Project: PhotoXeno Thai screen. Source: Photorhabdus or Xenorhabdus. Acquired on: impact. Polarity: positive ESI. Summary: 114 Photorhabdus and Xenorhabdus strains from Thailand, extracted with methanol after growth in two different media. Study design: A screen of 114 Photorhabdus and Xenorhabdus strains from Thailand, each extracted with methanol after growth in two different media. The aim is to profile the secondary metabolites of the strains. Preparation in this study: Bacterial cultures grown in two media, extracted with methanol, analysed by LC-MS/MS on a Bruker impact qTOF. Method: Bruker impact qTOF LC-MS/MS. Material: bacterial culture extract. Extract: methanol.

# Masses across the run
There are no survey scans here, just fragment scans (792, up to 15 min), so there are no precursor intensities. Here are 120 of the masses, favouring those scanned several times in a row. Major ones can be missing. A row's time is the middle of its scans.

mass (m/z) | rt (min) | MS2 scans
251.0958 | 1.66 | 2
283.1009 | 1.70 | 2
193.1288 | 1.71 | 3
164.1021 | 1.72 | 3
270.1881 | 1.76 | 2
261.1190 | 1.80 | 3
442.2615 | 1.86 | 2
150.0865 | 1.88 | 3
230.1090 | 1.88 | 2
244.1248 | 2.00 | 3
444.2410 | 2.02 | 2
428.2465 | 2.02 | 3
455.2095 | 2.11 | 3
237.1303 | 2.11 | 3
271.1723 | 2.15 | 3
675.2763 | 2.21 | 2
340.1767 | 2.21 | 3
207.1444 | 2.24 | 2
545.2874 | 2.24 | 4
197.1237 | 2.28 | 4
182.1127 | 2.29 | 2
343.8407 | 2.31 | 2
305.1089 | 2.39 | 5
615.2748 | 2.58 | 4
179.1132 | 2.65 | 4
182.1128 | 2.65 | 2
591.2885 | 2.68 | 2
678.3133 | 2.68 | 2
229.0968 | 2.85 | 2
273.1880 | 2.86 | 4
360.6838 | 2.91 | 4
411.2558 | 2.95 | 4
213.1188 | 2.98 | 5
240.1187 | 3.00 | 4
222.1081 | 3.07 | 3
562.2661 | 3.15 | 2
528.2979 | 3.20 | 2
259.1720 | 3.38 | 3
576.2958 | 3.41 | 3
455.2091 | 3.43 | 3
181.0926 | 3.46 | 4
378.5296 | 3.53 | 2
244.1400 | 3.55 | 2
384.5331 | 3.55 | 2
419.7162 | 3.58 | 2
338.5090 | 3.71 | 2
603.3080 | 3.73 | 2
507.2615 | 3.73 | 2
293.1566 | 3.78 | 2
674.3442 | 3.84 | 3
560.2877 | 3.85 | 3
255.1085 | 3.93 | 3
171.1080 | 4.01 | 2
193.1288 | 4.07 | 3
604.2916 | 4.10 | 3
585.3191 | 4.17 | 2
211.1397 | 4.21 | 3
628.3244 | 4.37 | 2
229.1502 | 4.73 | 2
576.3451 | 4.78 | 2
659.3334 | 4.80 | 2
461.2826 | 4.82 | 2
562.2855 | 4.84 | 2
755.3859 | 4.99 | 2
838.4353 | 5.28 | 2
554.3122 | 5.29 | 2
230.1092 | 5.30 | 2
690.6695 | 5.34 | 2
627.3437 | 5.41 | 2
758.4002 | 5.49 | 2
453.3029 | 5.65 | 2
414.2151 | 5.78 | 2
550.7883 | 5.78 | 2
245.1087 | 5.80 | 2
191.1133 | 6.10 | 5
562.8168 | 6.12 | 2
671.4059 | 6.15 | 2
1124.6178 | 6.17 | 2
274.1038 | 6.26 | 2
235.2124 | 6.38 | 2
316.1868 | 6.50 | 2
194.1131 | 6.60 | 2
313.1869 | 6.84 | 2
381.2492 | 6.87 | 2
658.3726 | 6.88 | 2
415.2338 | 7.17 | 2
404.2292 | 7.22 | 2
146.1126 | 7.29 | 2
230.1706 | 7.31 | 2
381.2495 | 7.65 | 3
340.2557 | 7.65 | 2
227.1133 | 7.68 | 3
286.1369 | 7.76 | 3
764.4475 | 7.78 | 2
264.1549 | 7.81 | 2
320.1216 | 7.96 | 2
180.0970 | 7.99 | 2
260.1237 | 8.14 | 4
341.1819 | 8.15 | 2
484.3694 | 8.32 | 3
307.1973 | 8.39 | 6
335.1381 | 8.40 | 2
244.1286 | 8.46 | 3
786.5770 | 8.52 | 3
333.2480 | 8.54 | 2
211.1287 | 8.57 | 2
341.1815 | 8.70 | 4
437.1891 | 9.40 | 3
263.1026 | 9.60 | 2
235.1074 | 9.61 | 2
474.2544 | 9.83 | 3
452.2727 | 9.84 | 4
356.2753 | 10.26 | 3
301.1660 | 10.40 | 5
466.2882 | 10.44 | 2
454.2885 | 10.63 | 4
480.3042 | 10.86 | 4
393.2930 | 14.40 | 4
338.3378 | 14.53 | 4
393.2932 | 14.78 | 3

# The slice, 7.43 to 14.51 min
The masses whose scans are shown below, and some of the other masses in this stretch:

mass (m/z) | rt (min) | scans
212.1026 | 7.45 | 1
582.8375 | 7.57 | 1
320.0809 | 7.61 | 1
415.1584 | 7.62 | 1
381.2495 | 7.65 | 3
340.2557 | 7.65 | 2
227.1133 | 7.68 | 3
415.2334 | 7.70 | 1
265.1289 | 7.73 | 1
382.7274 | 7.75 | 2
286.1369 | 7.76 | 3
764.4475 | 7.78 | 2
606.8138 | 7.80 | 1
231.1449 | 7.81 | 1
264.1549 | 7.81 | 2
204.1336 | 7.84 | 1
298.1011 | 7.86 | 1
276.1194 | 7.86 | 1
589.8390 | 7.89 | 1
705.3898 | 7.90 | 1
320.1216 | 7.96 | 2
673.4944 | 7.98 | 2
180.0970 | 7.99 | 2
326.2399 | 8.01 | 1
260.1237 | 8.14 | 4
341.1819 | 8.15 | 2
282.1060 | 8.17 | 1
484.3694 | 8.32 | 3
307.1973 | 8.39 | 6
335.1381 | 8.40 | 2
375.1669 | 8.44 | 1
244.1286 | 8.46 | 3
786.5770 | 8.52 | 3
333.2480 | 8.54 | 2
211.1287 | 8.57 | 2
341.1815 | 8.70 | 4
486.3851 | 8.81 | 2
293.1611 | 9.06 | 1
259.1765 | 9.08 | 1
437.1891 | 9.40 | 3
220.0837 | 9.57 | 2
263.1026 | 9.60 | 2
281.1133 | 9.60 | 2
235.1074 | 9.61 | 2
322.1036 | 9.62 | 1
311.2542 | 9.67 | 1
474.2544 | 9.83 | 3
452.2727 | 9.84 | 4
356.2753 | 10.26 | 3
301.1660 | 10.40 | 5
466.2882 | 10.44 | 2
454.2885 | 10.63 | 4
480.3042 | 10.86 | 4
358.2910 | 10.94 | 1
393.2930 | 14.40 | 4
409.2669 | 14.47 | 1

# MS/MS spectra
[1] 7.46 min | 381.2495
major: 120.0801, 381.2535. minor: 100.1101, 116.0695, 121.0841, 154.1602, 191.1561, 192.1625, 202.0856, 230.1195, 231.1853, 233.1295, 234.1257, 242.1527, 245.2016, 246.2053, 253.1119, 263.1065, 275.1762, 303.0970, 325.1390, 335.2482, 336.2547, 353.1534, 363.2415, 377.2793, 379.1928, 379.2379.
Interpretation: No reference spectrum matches. Formula candidates: C24H33N2O2+ 0.43. Neutral losses: H2O to 363.2415. By mass alone: 116.0695 C5H10NO2+, 100.1101 C6H14N+.

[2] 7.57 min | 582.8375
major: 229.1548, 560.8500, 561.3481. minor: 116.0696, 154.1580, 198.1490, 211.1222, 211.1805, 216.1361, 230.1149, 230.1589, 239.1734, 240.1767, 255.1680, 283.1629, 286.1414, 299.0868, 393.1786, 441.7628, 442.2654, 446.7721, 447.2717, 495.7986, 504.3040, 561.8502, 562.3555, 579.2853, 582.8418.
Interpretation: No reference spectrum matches. No formula scored well. By mass alone: 154.1580 C10H20N+, 116.0696 C5H10NO2+.

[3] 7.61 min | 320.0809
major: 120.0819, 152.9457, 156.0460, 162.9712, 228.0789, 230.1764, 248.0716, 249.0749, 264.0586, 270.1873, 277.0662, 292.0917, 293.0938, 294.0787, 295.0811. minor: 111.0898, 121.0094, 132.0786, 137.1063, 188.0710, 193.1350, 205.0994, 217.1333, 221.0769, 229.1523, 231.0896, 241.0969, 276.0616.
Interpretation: Level 4: C15H15FN3O2S+.
Fragment ions: 111.0898 C6H11N2+; 132.0786 C9H10N+; 221.0769 C13H14FS+ (C2HN3O2 lost); 231.0896 C13H12FN2O+ (C2H3NOS lost); 241.0969 C14H13N2O2+ (CH2FNS lost); 248.0716 C13H14NO2S+ (C2HFN2 lost); 249.0749 C14H14FOS+ (CHN3O lost); 276.0616 C13H11FN3OS+ (C2H4O lost); 292.0917 C14H15FN3OS+ (CO lost)

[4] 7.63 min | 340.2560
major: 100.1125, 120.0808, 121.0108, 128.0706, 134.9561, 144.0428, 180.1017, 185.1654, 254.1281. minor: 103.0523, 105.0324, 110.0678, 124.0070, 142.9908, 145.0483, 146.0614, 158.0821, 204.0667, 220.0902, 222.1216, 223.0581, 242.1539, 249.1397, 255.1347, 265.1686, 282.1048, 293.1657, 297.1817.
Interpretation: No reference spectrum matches. No formula scored well. By mass alone: 100.1125 C6H14N+.

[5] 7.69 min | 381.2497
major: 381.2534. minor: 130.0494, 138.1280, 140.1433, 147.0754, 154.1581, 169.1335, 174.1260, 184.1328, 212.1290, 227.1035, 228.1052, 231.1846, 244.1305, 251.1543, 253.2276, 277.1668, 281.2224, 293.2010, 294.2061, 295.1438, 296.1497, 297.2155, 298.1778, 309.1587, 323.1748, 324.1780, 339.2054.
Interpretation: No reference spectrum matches. Formula candidates: C24H33N2O2+ 0.50. Neutral losses: C3H6 to 339.2054. By mass alone: 154.1581 C10H20N+, 140.1433 C9H18N+, 138.1280 C9H16N+.

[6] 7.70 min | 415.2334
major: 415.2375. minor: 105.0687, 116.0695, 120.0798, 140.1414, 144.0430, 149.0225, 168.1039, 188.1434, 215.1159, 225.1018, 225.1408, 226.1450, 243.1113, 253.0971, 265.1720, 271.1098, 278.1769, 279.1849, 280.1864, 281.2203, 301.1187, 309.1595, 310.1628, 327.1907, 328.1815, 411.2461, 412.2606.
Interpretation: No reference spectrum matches. No formula scored well. By mass alone: 140.1414 C9H18N+, 116.0695 C5H10NO2+.

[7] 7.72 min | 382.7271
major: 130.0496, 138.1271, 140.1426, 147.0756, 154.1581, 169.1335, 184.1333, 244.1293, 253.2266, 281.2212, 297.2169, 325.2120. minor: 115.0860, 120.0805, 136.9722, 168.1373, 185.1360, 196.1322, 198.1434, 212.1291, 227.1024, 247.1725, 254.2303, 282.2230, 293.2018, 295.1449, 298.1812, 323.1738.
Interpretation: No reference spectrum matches. No formula scored well. By mass alone: 154.1581 C10H20N+, 140.1426 C9H18N+, 115.0860 C5H11N2O+.

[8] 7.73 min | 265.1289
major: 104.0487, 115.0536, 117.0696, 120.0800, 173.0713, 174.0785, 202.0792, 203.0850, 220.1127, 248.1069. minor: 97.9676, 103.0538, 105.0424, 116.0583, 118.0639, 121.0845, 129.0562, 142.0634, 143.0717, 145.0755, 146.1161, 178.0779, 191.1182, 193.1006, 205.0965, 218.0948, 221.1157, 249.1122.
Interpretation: Ion C17H17N2O+, likely [M+H]+ of C17H16N2O; structure open. Estimated probability 0.96.
Fragment ions: 103.0538 C8H7+; 104.0487 C7H6N+; 105.0424 C6H5N2+; 115.0536 C9H7+; 117.0696 C9H9+; 118.0639 C8H8N+; 142.0634 C10H8N+; 145.0755 C9H9N2+; 173.0713 C10H9N2O+ (C7H8 lost); 193.1006 C15H13+ (C2H4N2O lost); 203.0850 C16H11+ (CH6N2O lost); 218.0948 C16H12N+ (CH5NO lost); 220.1127 C16H14N+ (CH3NO lost); 248.1069 C17H14NO+ (NH3 lost)

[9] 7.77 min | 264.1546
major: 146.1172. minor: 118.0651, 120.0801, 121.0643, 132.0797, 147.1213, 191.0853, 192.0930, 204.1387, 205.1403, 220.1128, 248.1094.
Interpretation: Ion C15H22NO3+, likely [M+H]+ of C15H21NO3; structure open. Estimated probability 0.91.
Fragment ions: 146.1172 C7H16NO2+; 204.1387 C13H18NO+ (C2H4O2 lost)

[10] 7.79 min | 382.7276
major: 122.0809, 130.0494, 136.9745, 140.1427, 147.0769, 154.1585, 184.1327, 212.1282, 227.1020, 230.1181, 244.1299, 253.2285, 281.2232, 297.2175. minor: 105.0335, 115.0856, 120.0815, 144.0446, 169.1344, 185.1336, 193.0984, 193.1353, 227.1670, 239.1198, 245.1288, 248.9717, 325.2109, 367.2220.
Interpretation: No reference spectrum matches. No formula scored well. By mass alone: 169.1344 C9H17N2O+, 154.1585 C10H20N+, 140.1427 C9H18N+, 115.0856 C5H11N2O+.

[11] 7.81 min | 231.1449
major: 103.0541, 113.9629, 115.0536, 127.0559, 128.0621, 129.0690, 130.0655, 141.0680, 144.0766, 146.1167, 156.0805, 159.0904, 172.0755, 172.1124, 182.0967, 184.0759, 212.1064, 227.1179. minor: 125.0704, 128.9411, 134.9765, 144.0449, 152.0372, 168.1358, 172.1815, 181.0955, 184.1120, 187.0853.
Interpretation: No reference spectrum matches. No formula scored well.

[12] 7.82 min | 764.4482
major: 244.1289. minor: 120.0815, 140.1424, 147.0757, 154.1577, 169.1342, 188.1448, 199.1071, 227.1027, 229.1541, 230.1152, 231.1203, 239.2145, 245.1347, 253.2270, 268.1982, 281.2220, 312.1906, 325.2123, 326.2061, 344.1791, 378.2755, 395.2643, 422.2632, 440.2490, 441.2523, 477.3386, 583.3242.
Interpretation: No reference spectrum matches. No formula scored well. By mass alone: 154.1577 C10H20N+, 140.1424 C9H18N+.

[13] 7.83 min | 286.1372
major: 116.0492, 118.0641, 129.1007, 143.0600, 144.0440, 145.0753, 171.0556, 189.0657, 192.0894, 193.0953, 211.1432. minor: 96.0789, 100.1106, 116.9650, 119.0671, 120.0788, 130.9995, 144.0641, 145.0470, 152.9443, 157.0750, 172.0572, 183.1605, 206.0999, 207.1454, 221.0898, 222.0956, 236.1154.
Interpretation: Elutes with scan 9, and the two masses fit one molecule, C15H21NO3, as [M+H]+ there and [M+Na]+ here. That would make the ion C15H21NNaO3+.
Fragment ions: 100.1106 C6H14N+; 116.0492 C8H6N+; 118.0641 C8H8N+; 144.0440 C9H6NO+

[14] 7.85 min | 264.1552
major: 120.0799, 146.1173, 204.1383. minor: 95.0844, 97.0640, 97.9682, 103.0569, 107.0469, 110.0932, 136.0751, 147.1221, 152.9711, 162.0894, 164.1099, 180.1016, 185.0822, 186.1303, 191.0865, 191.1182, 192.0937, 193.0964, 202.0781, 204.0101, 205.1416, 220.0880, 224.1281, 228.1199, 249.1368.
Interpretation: Ion C15H22NO3+, likely [M+H]+ of C15H21NO3; structure open. Estimated probability 0.88.
Fragment ions: 95.0844 C7H11+; 97.0640 C6H9O+; 136.0751 C8H10NO+; 146.1173 C7H16NO2+; 180.1016 C10H14NO2+ (C5H8O lost); 204.1383 C13H18NO+ (C2H4O2 lost)

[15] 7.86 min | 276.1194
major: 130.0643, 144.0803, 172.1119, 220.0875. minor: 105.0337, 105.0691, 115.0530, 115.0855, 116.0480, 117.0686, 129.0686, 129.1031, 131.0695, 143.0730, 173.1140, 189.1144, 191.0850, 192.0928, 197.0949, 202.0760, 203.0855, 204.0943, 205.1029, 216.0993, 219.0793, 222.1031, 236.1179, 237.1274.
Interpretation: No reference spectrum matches. Formula candidates: C15H18NO4+ 0.19. Neutral losses: C5H8O4 to 144.0803, C6H10O4 to 130.0643.

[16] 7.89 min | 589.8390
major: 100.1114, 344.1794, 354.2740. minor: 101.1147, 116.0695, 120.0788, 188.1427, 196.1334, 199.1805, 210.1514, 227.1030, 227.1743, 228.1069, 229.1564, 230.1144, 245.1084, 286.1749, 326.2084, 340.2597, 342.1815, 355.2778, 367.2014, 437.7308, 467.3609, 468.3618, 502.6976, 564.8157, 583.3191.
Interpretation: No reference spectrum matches. No formula scored well. By mass alone: 116.0695 C5H10NO2+, 100.1114 C6H14N+.

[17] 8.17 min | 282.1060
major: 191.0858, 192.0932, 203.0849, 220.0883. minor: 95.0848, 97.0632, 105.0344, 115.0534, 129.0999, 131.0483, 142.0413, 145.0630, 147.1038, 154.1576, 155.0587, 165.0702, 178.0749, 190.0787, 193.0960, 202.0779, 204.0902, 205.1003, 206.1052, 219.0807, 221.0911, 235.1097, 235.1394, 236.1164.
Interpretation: Likely calcium adduct ion: CaC12H22N2OS+. Estimated probability 0.64.

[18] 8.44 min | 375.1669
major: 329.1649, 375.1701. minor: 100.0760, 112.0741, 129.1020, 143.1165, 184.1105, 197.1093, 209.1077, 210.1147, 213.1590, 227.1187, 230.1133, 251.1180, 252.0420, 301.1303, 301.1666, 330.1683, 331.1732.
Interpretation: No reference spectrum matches. Formula candidates: C16H28N2O6P+ 0.09. Neutral losses: CH2O2 to 329.1649.

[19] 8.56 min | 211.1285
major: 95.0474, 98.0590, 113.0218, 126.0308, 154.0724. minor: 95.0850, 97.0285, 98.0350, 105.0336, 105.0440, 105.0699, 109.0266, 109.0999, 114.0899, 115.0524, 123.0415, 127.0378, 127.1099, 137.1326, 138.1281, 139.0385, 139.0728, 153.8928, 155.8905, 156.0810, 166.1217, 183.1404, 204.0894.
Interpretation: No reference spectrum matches. No formula scored well. By mass alone: 138.1281 C9H16N+, 137.1326 C10H17+.

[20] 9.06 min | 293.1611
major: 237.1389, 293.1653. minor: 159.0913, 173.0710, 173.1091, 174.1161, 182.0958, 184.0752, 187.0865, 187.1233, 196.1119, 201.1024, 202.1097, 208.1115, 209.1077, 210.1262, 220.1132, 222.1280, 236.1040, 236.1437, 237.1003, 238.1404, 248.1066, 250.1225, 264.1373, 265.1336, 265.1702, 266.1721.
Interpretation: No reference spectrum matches. Formula candidates: C19H21N2O+ 0.39.

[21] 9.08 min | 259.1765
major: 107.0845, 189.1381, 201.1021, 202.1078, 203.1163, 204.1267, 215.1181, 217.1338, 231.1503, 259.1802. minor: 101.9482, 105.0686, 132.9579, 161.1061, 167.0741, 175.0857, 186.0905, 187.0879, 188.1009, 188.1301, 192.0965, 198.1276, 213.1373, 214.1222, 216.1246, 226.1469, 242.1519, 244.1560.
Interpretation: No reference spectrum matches. Formula candidates: C16H23N2O+ 0.84. The first would be C16H22N2O as [M+H]+. If C16H23N2O+: fragment formulas: 242.1519 C16H20NO+, 231.1503 C14H19N2O+, 217.1338 C13H17N2O+, 215.1181 C13H15N2O+, 214.1222 C14H16NO+, 213.1373 C14H17N2+, 203.1163 C12H15N2O+, 201.1021 C12H13N2O+, 198.1276 C14H16N+, 189.1381 C12H17N2+, 186.0905 C12H12NO+, 175.0857 C10H11N2O+, 161.1061 C10H13N2+, 107.0845 C8H11+, 105.0686 C8H9+. Neutral losses: NH3 to 242.1519, C4H8 to 203.1163.

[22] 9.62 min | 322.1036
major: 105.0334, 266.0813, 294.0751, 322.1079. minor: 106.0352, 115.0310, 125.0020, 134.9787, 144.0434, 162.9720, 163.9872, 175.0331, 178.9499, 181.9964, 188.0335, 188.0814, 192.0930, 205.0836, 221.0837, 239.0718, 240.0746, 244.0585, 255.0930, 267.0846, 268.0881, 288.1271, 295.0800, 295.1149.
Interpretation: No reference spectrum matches. No formula scored well. Neutral losses: C2H4 to 294.0751.

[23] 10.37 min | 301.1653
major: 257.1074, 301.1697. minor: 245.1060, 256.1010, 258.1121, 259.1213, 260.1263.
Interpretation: Ion C21H21N2+, likely [M+H]+ of C21H20N2; structure open. Estimated probability 0.78.
Fragment ions: 257.1074 C18H13N2+ (C3H8 lost); 259.1213 C18H15N2+ (C3H6 lost); 301.1697 C21H21N2+ (precursor)

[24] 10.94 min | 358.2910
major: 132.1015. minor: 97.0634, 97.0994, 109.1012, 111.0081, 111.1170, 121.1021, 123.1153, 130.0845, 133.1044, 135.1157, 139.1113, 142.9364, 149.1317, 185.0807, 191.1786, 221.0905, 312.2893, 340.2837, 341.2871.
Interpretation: Ion formula C20H40NO4+; adduct and structure open. Estimated probability 1.00. Class: Carboxylic acids and derivatives.
Fragment ions: 97.0634 C6H9O+; 97.0994 C7H13+; 121.1021 C9H13+; 130.0845 C6H12NO2+; 132.1015 C6H14NO2+; 135.1157 C10H15+; 191.1786 C14H23+; 340.2837 C20H38NO3+ (H2O lost)

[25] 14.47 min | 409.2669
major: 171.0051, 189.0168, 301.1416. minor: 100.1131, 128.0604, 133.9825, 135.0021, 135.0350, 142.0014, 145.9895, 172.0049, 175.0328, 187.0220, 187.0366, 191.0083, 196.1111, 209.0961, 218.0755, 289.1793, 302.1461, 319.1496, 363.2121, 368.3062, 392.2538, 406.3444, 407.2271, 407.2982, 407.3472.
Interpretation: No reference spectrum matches. Formula candidates: C22H37N2O5+ 0.11.

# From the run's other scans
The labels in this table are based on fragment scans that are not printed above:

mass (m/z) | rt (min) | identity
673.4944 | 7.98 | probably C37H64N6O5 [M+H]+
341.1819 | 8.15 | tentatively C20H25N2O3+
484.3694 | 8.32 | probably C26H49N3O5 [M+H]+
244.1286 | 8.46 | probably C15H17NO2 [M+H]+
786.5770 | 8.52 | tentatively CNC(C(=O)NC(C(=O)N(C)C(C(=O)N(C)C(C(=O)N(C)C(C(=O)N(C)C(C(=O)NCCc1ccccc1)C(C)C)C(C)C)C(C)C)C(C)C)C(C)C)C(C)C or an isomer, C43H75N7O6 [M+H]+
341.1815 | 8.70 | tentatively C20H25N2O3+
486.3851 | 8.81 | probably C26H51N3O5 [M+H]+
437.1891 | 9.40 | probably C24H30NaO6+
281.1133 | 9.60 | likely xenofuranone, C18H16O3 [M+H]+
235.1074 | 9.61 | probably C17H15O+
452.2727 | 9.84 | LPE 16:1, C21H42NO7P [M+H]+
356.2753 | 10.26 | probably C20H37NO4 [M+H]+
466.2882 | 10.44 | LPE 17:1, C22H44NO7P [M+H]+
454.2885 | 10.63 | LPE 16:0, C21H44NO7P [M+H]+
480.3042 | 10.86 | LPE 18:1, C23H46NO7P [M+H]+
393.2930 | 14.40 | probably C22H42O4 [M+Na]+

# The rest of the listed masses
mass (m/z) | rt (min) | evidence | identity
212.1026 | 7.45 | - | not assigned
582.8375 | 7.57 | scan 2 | not assigned
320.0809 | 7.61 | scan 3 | C15H15FN3O2S+
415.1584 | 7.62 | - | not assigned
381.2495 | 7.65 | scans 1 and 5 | not assigned
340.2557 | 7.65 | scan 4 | not assigned
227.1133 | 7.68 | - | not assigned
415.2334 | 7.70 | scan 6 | not assigned
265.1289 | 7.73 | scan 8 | probably C17H16N2O [M+H]+
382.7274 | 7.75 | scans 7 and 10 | not assigned
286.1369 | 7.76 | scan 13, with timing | probably [M+Na]+ of the molecule that gives 264.1549 (C15H21NO3)
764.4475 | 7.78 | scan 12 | not assigned
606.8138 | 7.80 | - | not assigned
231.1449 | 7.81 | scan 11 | not assigned
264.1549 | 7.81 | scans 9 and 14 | probably C15H21NO3 [M+H]+
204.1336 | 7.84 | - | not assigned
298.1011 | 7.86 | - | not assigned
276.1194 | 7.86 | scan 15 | not assigned
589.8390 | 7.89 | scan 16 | not assigned
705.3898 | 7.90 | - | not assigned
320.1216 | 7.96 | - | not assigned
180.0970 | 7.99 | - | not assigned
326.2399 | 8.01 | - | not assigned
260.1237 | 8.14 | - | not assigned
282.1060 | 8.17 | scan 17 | probably a calcium adduct ion
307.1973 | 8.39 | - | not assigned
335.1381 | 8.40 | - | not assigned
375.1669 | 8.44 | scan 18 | not assigned
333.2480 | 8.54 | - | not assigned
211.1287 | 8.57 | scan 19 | not assigned
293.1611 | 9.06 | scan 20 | not assigned
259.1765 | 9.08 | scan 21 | not assigned
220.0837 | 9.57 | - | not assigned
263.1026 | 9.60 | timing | probably [M+H-H2O]+ of the molecule that gives 281.1133 (likely xenofuranone)
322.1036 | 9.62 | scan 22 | not assigned
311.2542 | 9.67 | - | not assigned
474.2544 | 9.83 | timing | probably [M+Na]+ of the molecule that gives 452.2727 (LPE 16:1)
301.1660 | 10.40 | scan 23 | probably C21H20N2 [M+H]+
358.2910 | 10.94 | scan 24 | C20H40NO4+
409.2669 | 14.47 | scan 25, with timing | probably [M+K]+ of the molecule that gives 393.2930 (C22H42O4)

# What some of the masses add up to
- At 7.81 min, 2 masses probably come from one molecule, C15H21NO3: 264.1549 [M+H]+ and 286.1369 [M+Na]+.
- At 9.60 min, 2 masses probably come from one molecule, likely xenofuranone (C18H16O3): 281.1133 [M+H]+ and 263.1026 [M+H-H2O]+.
- At 9.84 min, 2 masses probably come from one molecule, LPE 16:1 (C21H42NO7P): 452.2727 [M+H]+ and 474.2544 [M+Na]+.
- At 14.40 min, 2 masses probably come from one molecule, C22H42O4: 393.2930 [M+Na]+ and 409.2669 [M+K]+.